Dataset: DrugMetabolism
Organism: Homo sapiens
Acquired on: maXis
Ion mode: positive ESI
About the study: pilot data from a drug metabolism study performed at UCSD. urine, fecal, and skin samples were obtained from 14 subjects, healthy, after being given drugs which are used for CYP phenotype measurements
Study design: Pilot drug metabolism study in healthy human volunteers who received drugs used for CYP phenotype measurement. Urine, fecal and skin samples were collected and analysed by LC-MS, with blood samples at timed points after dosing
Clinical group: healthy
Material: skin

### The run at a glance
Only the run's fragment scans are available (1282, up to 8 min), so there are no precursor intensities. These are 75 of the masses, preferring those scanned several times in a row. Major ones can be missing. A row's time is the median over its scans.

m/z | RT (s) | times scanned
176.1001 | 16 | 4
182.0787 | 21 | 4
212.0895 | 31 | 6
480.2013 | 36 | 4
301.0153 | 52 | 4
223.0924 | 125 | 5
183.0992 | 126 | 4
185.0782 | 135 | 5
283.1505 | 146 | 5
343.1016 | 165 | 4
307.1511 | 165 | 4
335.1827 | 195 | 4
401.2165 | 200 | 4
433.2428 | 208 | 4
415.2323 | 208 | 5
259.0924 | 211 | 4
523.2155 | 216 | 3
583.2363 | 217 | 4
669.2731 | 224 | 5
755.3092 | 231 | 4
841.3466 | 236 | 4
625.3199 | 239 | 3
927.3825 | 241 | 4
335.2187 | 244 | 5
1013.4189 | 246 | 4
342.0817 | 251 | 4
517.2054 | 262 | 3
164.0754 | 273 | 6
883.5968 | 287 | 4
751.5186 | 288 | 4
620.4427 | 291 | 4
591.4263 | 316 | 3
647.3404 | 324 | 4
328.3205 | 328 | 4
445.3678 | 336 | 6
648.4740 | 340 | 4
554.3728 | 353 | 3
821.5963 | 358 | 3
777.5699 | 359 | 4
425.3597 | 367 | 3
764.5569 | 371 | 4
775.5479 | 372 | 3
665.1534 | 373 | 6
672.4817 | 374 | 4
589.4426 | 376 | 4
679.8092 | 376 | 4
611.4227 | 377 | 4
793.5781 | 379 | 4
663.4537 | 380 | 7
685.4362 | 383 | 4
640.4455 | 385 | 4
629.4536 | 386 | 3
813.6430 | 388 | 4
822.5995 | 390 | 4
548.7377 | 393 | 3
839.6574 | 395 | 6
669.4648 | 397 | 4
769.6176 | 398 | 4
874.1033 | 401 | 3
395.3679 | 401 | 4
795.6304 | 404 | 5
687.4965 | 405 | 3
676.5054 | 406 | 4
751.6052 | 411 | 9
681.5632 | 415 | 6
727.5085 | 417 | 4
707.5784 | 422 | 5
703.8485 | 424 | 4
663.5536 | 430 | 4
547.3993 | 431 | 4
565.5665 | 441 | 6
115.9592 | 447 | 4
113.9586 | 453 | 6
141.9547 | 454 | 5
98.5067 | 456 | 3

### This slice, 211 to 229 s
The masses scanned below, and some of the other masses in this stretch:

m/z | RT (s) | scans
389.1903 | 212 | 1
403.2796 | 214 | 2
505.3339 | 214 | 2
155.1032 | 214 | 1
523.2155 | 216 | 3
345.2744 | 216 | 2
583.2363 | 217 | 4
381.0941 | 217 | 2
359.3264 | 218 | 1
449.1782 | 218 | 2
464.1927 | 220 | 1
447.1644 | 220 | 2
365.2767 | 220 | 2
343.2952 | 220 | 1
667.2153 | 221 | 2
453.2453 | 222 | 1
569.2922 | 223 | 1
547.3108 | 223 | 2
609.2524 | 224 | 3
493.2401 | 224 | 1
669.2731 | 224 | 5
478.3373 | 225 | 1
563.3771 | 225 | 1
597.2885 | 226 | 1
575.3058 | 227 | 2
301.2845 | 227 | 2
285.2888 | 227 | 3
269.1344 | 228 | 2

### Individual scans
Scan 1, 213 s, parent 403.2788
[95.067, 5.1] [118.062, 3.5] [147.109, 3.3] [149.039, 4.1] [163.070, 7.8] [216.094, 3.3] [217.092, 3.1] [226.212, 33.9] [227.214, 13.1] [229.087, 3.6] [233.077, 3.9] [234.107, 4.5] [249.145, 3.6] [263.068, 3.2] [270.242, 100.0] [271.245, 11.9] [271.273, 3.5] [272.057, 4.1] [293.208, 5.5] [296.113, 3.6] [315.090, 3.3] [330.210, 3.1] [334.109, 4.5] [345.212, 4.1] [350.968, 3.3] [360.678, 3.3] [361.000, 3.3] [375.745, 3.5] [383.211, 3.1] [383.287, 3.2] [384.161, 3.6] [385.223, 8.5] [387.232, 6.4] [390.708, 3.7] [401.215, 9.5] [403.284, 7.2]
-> Ion formula probably C20H39N2O6+. (p = 0.58).
Fragment ions:
- m/z 163.070 C5H11N2O4+
- m/z 270.242 C16H32NO2+
Candidates for C20H38N2O6 [M+H]+, with the chance of each:
- CCCCCCCCCCCC(=O)N(CCO)CCN(CC(=O)O)CC(=O)O, p=0.38
- not listed, p=0.62

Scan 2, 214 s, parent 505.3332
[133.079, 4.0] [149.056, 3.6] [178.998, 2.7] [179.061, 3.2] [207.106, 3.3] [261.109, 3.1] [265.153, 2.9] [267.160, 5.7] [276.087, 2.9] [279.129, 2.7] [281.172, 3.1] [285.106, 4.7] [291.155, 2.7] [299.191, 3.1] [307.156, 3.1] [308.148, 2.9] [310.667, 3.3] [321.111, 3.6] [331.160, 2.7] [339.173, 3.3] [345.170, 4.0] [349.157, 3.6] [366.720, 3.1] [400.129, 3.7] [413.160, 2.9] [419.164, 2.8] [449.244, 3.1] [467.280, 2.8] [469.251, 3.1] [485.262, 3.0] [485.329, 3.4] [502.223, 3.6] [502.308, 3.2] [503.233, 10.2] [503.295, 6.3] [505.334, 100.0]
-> Ion formula probably C24H50NaO9+. Another ion of the same compound would help confirm this.

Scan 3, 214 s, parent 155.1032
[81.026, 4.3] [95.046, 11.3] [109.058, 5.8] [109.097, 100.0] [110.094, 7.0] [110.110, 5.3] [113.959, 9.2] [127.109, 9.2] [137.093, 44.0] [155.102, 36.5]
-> Ion formula probably C7H16NaO2+. This scan alone may not settle the call.

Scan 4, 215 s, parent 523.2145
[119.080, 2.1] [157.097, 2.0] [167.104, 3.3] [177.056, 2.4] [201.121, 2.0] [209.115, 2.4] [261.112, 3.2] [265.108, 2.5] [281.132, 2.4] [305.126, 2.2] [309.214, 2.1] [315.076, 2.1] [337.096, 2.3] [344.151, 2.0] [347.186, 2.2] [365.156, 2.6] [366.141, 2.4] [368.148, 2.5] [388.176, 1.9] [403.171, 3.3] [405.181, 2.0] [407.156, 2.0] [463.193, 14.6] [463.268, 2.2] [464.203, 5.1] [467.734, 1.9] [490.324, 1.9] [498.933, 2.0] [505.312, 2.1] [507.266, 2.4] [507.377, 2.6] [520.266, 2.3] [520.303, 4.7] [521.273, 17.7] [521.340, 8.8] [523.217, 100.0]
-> Ion formula probably C24H36NaO11+.

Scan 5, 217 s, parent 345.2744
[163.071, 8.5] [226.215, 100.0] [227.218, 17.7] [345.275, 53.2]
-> Tentatively CCCCCCCCCCCC(=O)NCCN(CCO)CC(=O)O or a related isomer (C18H36N2O4, [M+H]+). (p = 0.70).
Fragment ions:
- m/z 163.071 C5H11N2O4+
- m/z 226.215 C14H28NO+
- m/z 345.275 C18H37N2O4+ (precursor)

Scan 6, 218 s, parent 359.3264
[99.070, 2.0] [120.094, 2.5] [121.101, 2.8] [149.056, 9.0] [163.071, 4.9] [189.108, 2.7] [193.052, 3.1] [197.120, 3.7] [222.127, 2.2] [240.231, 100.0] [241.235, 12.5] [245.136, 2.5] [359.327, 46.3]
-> Tentatively CCCCCCCCCCCC(=O)NCCC[N+](C)(C)CC(O)CO or a related isomer (C20H43N2O3, [M]+). This scan alone may not settle the call. (p = 0.69).
Fragment ions:
- m/z 240.231 C15H30NO+
- m/z 359.327 C20H43N2O3+ (precursor)

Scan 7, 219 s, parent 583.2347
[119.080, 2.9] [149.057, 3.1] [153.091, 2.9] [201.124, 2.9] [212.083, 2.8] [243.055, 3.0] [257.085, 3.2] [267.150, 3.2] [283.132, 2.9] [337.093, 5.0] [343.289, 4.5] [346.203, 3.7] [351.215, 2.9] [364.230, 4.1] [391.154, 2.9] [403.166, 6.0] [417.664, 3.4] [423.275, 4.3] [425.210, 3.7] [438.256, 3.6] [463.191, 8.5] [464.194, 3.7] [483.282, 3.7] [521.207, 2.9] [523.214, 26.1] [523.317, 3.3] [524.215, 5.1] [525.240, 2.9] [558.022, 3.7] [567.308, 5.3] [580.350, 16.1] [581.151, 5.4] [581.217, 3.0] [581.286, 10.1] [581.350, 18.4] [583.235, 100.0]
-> Ion formula probably C26H40NaO13+. This scan alone may not settle the call.

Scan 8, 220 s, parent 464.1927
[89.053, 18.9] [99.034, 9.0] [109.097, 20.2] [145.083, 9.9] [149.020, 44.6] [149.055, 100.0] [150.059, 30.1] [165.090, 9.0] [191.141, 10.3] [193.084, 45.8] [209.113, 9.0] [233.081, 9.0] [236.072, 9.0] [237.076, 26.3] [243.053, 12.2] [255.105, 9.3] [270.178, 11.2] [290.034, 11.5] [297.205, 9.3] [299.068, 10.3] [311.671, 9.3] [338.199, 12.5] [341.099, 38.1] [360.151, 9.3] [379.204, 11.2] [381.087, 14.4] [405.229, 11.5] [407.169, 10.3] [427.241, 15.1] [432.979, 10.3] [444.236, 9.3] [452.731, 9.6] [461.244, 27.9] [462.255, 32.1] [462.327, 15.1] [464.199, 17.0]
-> Ion formula probably C23H30NO9+. Another ion of the same compound would help confirm this. Some main peaks are unassigned, so the spectrum may be mixed.

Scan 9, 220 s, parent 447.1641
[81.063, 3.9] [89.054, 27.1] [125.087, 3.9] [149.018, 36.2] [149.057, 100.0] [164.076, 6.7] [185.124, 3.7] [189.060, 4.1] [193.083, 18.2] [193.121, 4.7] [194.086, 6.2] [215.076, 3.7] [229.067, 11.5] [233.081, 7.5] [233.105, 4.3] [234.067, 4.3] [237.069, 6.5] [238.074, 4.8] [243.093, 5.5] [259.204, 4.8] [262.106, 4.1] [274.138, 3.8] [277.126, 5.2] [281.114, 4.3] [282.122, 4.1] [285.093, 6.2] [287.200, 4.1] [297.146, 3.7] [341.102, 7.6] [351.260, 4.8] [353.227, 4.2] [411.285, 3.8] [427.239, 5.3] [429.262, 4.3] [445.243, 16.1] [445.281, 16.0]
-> Ion formula probably C23H27O9+. This scan alone may not settle the call. Some main peaks are unassigned, so the spectrum may be mixed.

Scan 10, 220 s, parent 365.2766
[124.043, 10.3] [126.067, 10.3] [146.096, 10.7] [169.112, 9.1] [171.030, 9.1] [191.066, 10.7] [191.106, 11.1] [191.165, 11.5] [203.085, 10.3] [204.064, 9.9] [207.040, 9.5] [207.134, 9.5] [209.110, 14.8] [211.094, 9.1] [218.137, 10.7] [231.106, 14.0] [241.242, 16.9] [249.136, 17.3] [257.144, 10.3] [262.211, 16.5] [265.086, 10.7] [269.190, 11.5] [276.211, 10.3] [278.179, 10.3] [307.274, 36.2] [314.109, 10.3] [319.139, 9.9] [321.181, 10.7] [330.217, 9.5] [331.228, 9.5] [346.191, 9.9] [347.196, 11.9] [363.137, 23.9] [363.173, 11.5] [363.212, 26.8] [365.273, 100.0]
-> Ion formula probably C19H38N2NaO3+. This scan alone may not settle the call.

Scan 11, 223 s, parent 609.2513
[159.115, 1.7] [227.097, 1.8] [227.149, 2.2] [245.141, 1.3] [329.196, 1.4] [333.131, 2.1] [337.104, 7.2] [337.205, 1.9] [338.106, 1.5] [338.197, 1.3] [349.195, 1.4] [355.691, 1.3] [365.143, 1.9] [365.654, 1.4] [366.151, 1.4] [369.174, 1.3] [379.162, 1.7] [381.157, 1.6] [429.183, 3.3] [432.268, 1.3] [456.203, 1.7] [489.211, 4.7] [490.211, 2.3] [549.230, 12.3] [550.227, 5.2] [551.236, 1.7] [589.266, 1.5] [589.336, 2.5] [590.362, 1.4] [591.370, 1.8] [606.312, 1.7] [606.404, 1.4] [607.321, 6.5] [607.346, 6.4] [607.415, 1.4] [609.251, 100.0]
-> Ion formula probably C28H42NaO13+. This scan alone may not settle the call.

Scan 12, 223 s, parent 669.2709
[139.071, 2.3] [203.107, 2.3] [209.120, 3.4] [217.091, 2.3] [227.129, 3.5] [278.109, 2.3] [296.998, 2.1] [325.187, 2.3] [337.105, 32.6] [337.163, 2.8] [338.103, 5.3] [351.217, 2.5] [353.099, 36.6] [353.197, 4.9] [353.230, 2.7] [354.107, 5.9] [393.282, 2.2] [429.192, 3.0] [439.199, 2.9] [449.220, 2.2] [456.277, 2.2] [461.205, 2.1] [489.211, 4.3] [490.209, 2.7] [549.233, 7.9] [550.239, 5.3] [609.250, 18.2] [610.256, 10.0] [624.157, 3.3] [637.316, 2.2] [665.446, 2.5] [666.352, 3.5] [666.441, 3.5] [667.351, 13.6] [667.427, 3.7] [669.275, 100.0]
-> Neutral losses: C2H4O2 to 609.250, C6H12O6 to 489.211.

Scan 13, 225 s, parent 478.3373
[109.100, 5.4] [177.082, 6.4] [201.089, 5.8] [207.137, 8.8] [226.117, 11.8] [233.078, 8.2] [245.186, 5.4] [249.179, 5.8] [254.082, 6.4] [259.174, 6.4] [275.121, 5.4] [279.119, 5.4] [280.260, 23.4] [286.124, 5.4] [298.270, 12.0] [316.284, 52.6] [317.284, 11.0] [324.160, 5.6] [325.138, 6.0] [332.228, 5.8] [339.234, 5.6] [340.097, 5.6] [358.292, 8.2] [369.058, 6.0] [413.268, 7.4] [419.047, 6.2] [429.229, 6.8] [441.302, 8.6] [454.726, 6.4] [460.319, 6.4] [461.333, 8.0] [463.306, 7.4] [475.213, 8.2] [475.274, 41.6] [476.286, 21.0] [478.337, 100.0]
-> Tentatively the lipid HexCer 18:0;O2 (C24H47NO8, [M+H]+).

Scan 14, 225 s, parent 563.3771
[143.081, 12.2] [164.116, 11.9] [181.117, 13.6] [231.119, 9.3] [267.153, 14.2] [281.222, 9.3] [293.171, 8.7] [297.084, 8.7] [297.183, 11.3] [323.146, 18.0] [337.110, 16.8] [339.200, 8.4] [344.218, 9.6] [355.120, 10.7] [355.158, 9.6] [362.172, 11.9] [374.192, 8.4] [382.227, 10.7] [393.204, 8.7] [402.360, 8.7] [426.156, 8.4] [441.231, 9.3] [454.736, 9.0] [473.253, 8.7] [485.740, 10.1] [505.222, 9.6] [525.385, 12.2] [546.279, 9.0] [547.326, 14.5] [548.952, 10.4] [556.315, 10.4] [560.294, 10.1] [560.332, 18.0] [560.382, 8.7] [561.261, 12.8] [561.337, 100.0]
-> Ion formula probably C27H56NaO10+. Another ion of the same compound would help confirm this.

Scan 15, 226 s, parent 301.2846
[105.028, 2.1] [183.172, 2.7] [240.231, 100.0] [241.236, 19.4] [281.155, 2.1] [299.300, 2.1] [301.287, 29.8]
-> Ion C17H37N2O2+, likely [M+H]+ of C17H36N2O2; structure open. This scan alone may not settle the call. (p = 0.90).
Fragment ions:
- m/z 240.231 C15H30NO+ loss of C2H7NO
- m/z 301.287 C17H37N2O2+ (precursor)
Candidates for C17H36N2O2 [M+H]+, with the chance of each:
- lauramidopropyl dimethylamine oxide, CCCCCCCCCCCC(=O)NCCC[N+](C)(C)[O-], p=0.45
- not listed, p=0.55

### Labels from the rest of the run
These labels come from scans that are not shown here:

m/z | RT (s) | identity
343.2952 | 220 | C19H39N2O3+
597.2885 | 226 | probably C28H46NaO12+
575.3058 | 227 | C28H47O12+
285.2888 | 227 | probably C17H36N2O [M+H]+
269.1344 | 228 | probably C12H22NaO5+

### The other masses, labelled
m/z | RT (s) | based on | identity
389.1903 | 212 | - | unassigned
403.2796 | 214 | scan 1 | tentatively C20H39N2O6+
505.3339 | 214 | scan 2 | tentatively C24H50NaO9+
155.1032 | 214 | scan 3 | tentatively C7H16NaO2+
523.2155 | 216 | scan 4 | tentatively C24H36NaO11+
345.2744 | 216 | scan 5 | tentatively CCCCCCCCCCCC(=O)NCCN(CCO)CC(=O)O or an isomer, C18H36N2O4 [M+H]+, usually a lab contaminant
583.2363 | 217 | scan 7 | tentatively C26H40NaO13+
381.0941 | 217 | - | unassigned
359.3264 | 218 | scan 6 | tentatively CCCCCCCCCCCC(=O)NCCC[N+](C)(C)CC(O)CO or an isomer, C20H43N2O3 [M]+, usually a lab contaminant
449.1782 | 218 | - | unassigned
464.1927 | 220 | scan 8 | tentatively C23H30NO9+ (the spectrum may be mixed)
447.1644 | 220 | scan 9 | tentatively C23H27O9+ (the spectrum may be mixed)
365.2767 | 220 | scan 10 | tentatively C19H38N2NaO3+
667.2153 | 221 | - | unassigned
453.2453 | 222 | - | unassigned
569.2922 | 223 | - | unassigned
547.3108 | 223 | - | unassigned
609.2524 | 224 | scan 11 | tentatively C28H42NaO13+
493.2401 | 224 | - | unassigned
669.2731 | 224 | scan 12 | unassigned
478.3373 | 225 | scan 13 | tentatively HexCer 18:0;O2, C24H47NO8 [M+H]+
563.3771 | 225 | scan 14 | tentatively C27H56NaO10+
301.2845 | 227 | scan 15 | probably C17H36N2O2 [M+H]+